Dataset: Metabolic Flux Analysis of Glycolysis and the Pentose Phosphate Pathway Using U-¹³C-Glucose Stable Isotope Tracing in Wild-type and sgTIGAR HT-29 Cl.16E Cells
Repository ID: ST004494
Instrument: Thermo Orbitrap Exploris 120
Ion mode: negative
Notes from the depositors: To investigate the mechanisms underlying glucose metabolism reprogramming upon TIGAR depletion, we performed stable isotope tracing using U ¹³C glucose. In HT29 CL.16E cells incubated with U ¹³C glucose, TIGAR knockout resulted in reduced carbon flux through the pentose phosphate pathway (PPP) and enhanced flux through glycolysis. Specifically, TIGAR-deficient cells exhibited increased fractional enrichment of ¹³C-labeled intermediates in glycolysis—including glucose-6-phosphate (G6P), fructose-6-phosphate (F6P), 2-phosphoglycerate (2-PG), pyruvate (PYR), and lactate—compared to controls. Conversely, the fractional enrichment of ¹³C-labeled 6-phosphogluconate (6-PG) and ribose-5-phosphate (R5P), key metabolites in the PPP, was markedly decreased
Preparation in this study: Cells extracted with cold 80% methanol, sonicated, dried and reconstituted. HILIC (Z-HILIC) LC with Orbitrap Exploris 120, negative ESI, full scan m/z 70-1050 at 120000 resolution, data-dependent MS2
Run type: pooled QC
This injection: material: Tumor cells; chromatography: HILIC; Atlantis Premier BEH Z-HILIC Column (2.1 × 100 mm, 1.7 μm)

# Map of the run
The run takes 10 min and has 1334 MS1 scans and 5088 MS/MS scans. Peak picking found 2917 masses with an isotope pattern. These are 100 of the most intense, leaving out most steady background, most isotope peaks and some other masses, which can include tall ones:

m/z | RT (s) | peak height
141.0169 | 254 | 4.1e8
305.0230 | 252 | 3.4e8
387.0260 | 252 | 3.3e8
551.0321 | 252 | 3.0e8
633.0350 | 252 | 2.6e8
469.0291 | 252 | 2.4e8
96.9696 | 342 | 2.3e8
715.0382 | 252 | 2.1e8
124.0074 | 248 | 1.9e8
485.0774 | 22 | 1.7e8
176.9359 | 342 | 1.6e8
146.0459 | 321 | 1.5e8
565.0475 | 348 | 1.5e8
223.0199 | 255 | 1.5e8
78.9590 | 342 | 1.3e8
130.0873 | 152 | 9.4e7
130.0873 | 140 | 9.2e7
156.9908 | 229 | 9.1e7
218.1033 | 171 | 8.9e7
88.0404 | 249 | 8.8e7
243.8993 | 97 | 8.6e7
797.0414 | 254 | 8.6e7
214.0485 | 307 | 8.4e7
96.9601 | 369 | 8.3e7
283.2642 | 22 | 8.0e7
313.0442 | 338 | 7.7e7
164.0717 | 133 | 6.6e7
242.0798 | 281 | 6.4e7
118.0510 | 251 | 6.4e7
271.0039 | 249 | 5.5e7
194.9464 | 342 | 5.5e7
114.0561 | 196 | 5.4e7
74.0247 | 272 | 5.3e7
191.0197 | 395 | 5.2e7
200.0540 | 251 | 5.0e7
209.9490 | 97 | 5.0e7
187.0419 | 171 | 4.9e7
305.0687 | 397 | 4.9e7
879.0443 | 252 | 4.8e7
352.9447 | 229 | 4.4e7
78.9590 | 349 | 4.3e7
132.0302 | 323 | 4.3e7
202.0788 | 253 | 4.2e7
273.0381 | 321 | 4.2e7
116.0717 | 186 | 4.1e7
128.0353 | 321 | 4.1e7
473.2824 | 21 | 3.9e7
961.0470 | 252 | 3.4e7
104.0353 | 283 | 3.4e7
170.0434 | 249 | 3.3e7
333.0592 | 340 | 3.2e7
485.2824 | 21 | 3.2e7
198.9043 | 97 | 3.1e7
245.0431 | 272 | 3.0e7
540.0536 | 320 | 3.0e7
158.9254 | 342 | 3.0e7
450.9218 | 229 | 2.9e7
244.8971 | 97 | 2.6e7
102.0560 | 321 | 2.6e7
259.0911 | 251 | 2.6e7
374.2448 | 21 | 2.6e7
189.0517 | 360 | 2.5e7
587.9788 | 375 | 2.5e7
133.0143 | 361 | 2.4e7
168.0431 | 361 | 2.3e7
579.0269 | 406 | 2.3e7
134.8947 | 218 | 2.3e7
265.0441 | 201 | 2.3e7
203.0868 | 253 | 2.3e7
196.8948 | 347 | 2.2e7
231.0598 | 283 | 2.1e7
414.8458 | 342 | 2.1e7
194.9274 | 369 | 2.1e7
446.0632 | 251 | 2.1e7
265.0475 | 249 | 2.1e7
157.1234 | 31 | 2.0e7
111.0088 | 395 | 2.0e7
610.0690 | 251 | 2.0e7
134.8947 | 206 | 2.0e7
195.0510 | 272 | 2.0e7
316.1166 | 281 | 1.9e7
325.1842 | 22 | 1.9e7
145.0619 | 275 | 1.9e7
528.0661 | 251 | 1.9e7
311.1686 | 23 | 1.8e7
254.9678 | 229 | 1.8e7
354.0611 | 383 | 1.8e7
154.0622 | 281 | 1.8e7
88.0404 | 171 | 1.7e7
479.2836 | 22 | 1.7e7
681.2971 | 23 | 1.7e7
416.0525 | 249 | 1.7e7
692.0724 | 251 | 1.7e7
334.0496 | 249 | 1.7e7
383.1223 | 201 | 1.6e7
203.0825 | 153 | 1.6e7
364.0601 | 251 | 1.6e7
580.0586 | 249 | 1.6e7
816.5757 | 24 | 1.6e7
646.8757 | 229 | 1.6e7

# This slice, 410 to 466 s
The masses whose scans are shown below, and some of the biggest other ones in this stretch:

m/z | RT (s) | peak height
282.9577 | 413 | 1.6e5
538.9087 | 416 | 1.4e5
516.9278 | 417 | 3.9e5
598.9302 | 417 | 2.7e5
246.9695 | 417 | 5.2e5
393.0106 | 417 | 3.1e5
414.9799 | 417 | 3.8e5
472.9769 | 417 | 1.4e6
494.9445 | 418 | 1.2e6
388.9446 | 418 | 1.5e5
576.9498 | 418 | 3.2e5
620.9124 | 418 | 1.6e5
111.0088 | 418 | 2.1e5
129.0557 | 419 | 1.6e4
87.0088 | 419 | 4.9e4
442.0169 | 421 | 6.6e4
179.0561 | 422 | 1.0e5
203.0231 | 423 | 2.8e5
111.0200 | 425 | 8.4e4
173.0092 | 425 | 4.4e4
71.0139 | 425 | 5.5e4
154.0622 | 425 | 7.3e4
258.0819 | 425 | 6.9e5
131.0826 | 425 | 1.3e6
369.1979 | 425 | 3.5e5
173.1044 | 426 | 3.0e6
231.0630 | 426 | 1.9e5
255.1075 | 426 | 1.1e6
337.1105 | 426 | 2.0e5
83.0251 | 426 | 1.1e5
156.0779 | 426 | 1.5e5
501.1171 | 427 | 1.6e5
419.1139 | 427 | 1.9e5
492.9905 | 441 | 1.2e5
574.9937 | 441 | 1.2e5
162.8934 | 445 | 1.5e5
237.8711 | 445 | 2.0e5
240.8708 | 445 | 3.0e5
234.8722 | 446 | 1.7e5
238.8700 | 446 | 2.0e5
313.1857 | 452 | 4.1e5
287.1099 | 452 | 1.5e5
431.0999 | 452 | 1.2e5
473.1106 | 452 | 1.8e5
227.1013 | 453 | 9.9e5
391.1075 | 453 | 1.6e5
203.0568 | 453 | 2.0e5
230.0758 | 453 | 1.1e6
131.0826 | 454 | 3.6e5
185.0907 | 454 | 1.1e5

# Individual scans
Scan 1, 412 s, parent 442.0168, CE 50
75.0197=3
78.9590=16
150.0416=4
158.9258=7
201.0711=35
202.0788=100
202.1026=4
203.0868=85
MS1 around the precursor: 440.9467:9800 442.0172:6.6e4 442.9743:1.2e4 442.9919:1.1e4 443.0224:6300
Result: Probably not a sample metabolite as such: copper adduct ion, CuC14H19O12-.

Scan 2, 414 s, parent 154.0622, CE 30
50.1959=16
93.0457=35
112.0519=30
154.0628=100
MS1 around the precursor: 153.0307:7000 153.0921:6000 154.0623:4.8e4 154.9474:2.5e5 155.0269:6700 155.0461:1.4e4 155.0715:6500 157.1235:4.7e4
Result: Best ion formula, uncertain: C6H8N3O2-. This scan alone may not settle the call.
Peak assignments: 93.0457: C5H5N2- (CH3NO2 lost); 112.0519: C4H6N3O- (C2H2O lost); 154.0628: precursor

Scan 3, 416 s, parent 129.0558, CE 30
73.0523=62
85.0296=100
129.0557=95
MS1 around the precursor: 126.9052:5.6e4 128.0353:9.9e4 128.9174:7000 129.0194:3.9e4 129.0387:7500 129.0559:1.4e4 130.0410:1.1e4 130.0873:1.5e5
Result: Likely formula C6H10O3 ([M-H]-, ion C6H9O3-). This scan alone may not settle the call. The spectrum may be mixed.
Chance of each structure for C6H10O3 [M-H]-: 26% 2-Oxohexanoic acid, CCCCC(=O)C(=O)O; 3% 4-methyl-2-oxopentanoic acid, CC(C)CC(=O)C(=O)O; 3% 4-hydroxy-2-methylidenepentanoic acid, C=C(CC(C)O)C(=O)O; 68% something else
Peak assignments: 85.0296: C4H5O2- (C2H4O lost); 129.0557: precursor

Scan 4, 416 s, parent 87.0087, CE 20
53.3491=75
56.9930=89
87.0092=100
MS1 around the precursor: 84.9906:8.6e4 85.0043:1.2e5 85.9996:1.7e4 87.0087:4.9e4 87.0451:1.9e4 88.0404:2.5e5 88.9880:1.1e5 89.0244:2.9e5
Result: Best ion formula, uncertain: C3H3O3-. This ion alone may not settle the call.

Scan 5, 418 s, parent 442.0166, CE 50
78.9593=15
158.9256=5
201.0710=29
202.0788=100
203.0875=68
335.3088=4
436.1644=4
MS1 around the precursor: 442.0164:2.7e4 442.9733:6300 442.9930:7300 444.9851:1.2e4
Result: Probably not a sample metabolite as such: copper adduct ion, CuC14H19O12-.

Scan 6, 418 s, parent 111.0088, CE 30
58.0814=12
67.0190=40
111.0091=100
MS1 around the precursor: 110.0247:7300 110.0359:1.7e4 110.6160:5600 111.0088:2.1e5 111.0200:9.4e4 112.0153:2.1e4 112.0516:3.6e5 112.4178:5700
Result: Likely formula C5H4O3 ([M-H]-, ion C5H3O3-). This scan alone may not settle the call.
Chance of each structure for C5H4O3 [M-H]-: 13% 3-Furoic acid, O=C(O)c1ccoc1; 7% 2-Furoic acid, O=C(O)c1ccco1; 5% 5-oxo-2H-furan-3-carbaldehyde, O=CC1=CC(=O)OC1; 4% Itaconic anhydride, C=C1CC(=O)OC1=O; 71% something else
Peak assignments: 67.0190: C4H3O- (CO2 lost); 111.0091: precursor

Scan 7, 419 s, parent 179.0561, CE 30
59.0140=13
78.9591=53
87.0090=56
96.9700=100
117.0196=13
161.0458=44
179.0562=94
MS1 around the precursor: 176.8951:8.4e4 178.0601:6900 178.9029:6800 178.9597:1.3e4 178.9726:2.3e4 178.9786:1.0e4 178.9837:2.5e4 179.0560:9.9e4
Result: Composition C6H11O6-; not identified further.

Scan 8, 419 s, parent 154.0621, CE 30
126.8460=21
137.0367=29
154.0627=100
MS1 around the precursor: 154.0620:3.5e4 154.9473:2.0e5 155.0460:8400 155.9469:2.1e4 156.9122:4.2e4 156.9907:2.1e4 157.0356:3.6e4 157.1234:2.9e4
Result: Composition C6H8N3O2-; not identified further. This scan alone may not settle the call.

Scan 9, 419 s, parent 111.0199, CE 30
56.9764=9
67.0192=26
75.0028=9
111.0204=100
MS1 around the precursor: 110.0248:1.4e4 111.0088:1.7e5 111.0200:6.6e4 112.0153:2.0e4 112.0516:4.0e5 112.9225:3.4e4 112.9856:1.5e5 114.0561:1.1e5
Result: Likely formula C4H4N2O2 ([M-H]-, ion C4H3N2O2-). The spectrum may be mixed.

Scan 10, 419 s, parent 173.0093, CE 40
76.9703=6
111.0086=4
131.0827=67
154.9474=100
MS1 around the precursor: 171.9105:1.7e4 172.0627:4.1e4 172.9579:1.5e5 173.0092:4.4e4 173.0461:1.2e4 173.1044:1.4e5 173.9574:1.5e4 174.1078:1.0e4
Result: Best ion formula, uncertain: C6H5O6-. Much of the strong signal is not assigned to this ion. The spectrum may be mixed.

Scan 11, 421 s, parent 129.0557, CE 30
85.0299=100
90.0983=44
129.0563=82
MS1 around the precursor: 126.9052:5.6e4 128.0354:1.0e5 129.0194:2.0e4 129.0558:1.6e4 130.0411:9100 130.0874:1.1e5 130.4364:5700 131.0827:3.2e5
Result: Likely formula C6H10O3 ([M-H]-, ion C6H9O3-). This scan alone may not settle the call. The spectrum may be mixed.
Chance of each structure for C6H10O3 [M-H]-: 29% 2-Oxohexanoic acid, CCCCC(=O)C(=O)O; 4% 4-hydroxy-2-methylidenepentanoic acid, C=C(CC(C)O)C(=O)O; 67% something else
Peak assignments: 85.0299: C4H5O2- (C2H4O lost); 129.0563: precursor

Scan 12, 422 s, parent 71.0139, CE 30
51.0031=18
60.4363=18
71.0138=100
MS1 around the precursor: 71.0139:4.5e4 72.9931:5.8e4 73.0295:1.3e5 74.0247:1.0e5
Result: Composition C3H3O2-; not identified further. Possibly formed in the source.

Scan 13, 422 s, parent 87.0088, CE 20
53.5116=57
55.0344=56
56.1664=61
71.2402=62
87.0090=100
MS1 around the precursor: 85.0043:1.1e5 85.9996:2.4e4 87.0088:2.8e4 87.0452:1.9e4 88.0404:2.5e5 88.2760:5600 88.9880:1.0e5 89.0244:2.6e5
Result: Best ion formula, uncertain: C3H3O3-. This ion alone may not settle the call.

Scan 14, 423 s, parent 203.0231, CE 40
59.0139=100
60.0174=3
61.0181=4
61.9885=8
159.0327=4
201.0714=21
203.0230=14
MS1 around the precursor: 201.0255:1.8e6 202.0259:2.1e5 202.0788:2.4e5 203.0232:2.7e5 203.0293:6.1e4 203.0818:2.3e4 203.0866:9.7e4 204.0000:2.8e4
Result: By mass alone: 59.0139 C2H3O2-. Candidate ion formulas, none certain: C6H8N2O4P- 0.11.

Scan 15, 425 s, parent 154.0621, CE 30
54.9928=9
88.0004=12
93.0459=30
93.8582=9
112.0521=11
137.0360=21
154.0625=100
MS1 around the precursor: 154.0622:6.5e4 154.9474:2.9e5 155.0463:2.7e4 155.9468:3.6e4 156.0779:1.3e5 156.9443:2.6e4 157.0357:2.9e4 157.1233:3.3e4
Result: Composition C6H8N3O2-; not identified further.
Peak assignments: 93.0459: C5H5N2- (CH3NO2 lost); 112.0521: C4H6N3O- (C2H2O lost); 137.0360: C6H5N2O2- (NH3 lost); 154.0625: precursor

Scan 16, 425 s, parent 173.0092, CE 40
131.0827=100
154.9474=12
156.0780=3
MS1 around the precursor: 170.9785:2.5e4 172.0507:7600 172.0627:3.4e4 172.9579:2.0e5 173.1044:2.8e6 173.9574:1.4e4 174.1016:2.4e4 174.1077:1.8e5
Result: Best ion formula, uncertain: C6H5O6-. Much of the strong signal is not assigned to this ion. The spectrum may be mixed.

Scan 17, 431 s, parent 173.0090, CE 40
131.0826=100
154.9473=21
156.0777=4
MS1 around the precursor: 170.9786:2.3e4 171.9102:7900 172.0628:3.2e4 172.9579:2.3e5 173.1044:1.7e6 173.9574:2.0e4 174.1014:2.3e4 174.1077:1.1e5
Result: Best ion formula, uncertain: C6H5O6-. Much of the strong signal is not assigned to this ion. The spectrum may be mixed.

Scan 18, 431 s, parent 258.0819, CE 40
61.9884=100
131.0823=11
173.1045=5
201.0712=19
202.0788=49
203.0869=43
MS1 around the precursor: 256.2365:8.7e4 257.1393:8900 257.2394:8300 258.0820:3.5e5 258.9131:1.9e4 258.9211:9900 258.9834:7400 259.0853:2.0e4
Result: No annotation.

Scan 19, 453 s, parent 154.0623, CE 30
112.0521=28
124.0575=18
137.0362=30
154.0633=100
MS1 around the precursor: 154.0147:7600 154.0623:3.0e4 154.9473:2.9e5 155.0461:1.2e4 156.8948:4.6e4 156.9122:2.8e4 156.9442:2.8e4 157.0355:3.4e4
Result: Composition C6H8N3O2-; not identified further.
Peak assignments: 112.0521: C4H6N3O- (C2H2O lost); 137.0362: C6H5N2O2- (NH3 lost); 154.0633: precursor

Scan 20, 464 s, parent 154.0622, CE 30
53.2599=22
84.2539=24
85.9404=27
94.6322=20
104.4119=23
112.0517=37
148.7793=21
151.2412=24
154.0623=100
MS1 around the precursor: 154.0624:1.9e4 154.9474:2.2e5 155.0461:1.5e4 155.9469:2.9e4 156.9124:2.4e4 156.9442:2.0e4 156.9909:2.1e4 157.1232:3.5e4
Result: Composition C6H8N3O2-; not identified further. This scan alone may not settle the call. Much of the strong signal is not assigned to this ion.

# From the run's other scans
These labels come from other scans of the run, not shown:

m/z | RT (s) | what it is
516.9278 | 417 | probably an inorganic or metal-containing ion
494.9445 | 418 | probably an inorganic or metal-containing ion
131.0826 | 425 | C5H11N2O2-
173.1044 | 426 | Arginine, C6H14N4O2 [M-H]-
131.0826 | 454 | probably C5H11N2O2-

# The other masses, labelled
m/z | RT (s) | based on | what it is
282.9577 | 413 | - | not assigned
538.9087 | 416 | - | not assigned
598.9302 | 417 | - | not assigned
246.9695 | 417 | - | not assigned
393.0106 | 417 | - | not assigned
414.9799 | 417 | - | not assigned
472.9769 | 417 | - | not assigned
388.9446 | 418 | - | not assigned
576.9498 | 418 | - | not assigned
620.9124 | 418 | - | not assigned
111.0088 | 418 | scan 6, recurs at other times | probably C5H4O3 [M-H]- (perhaps background, or a peak's tail)
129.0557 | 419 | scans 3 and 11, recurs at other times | probably C6H10O3 [M-H]- (the spectrum may be mixed) (perhaps background, or a peak's tail)
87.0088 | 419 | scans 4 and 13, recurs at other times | tentatively C3H3O3- (perhaps background, or a peak's tail)
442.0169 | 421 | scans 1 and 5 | probably a copper adduct ion
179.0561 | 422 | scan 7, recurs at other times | probably C6H11O6- (perhaps background, or a peak's tail)
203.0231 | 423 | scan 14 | not assigned
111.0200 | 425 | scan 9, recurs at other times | probably C4H4N2O2 [M-H]- (the spectrum may be mixed) (perhaps background, or a peak's tail)
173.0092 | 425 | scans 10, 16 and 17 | tentatively C6H5O6- (the spectrum may be mixed)
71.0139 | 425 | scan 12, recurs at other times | probably C3H3O2- (perhaps background, or a peak's tail)
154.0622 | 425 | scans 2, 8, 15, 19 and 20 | tentatively C6H8N3O2-
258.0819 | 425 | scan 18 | not assigned
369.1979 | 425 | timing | probably [2M+Na-2H]- of the molecule that gives 173.1044 (Arginine)
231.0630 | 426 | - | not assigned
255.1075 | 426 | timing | probably [M-H+CH3COONa]- of the molecule that gives 173.1044 (Arginine)
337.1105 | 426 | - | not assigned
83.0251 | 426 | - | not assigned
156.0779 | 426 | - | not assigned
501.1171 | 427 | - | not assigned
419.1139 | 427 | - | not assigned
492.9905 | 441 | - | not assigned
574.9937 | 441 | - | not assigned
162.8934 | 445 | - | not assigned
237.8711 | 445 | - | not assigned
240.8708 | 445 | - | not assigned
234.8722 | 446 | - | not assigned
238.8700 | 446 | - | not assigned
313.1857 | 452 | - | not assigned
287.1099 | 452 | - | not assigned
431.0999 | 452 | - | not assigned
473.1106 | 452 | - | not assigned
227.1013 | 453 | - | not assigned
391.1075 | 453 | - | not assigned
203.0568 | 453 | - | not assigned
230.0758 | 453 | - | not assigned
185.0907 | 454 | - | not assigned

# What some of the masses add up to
- At 426 s, 3 masses probably come from one molecule, Arginine (C6H14N4O2): 173.1044 [M-H]-, 255.1075 [M-H+CH3COONa]- and 369.1979 [2M+Na-2H]-.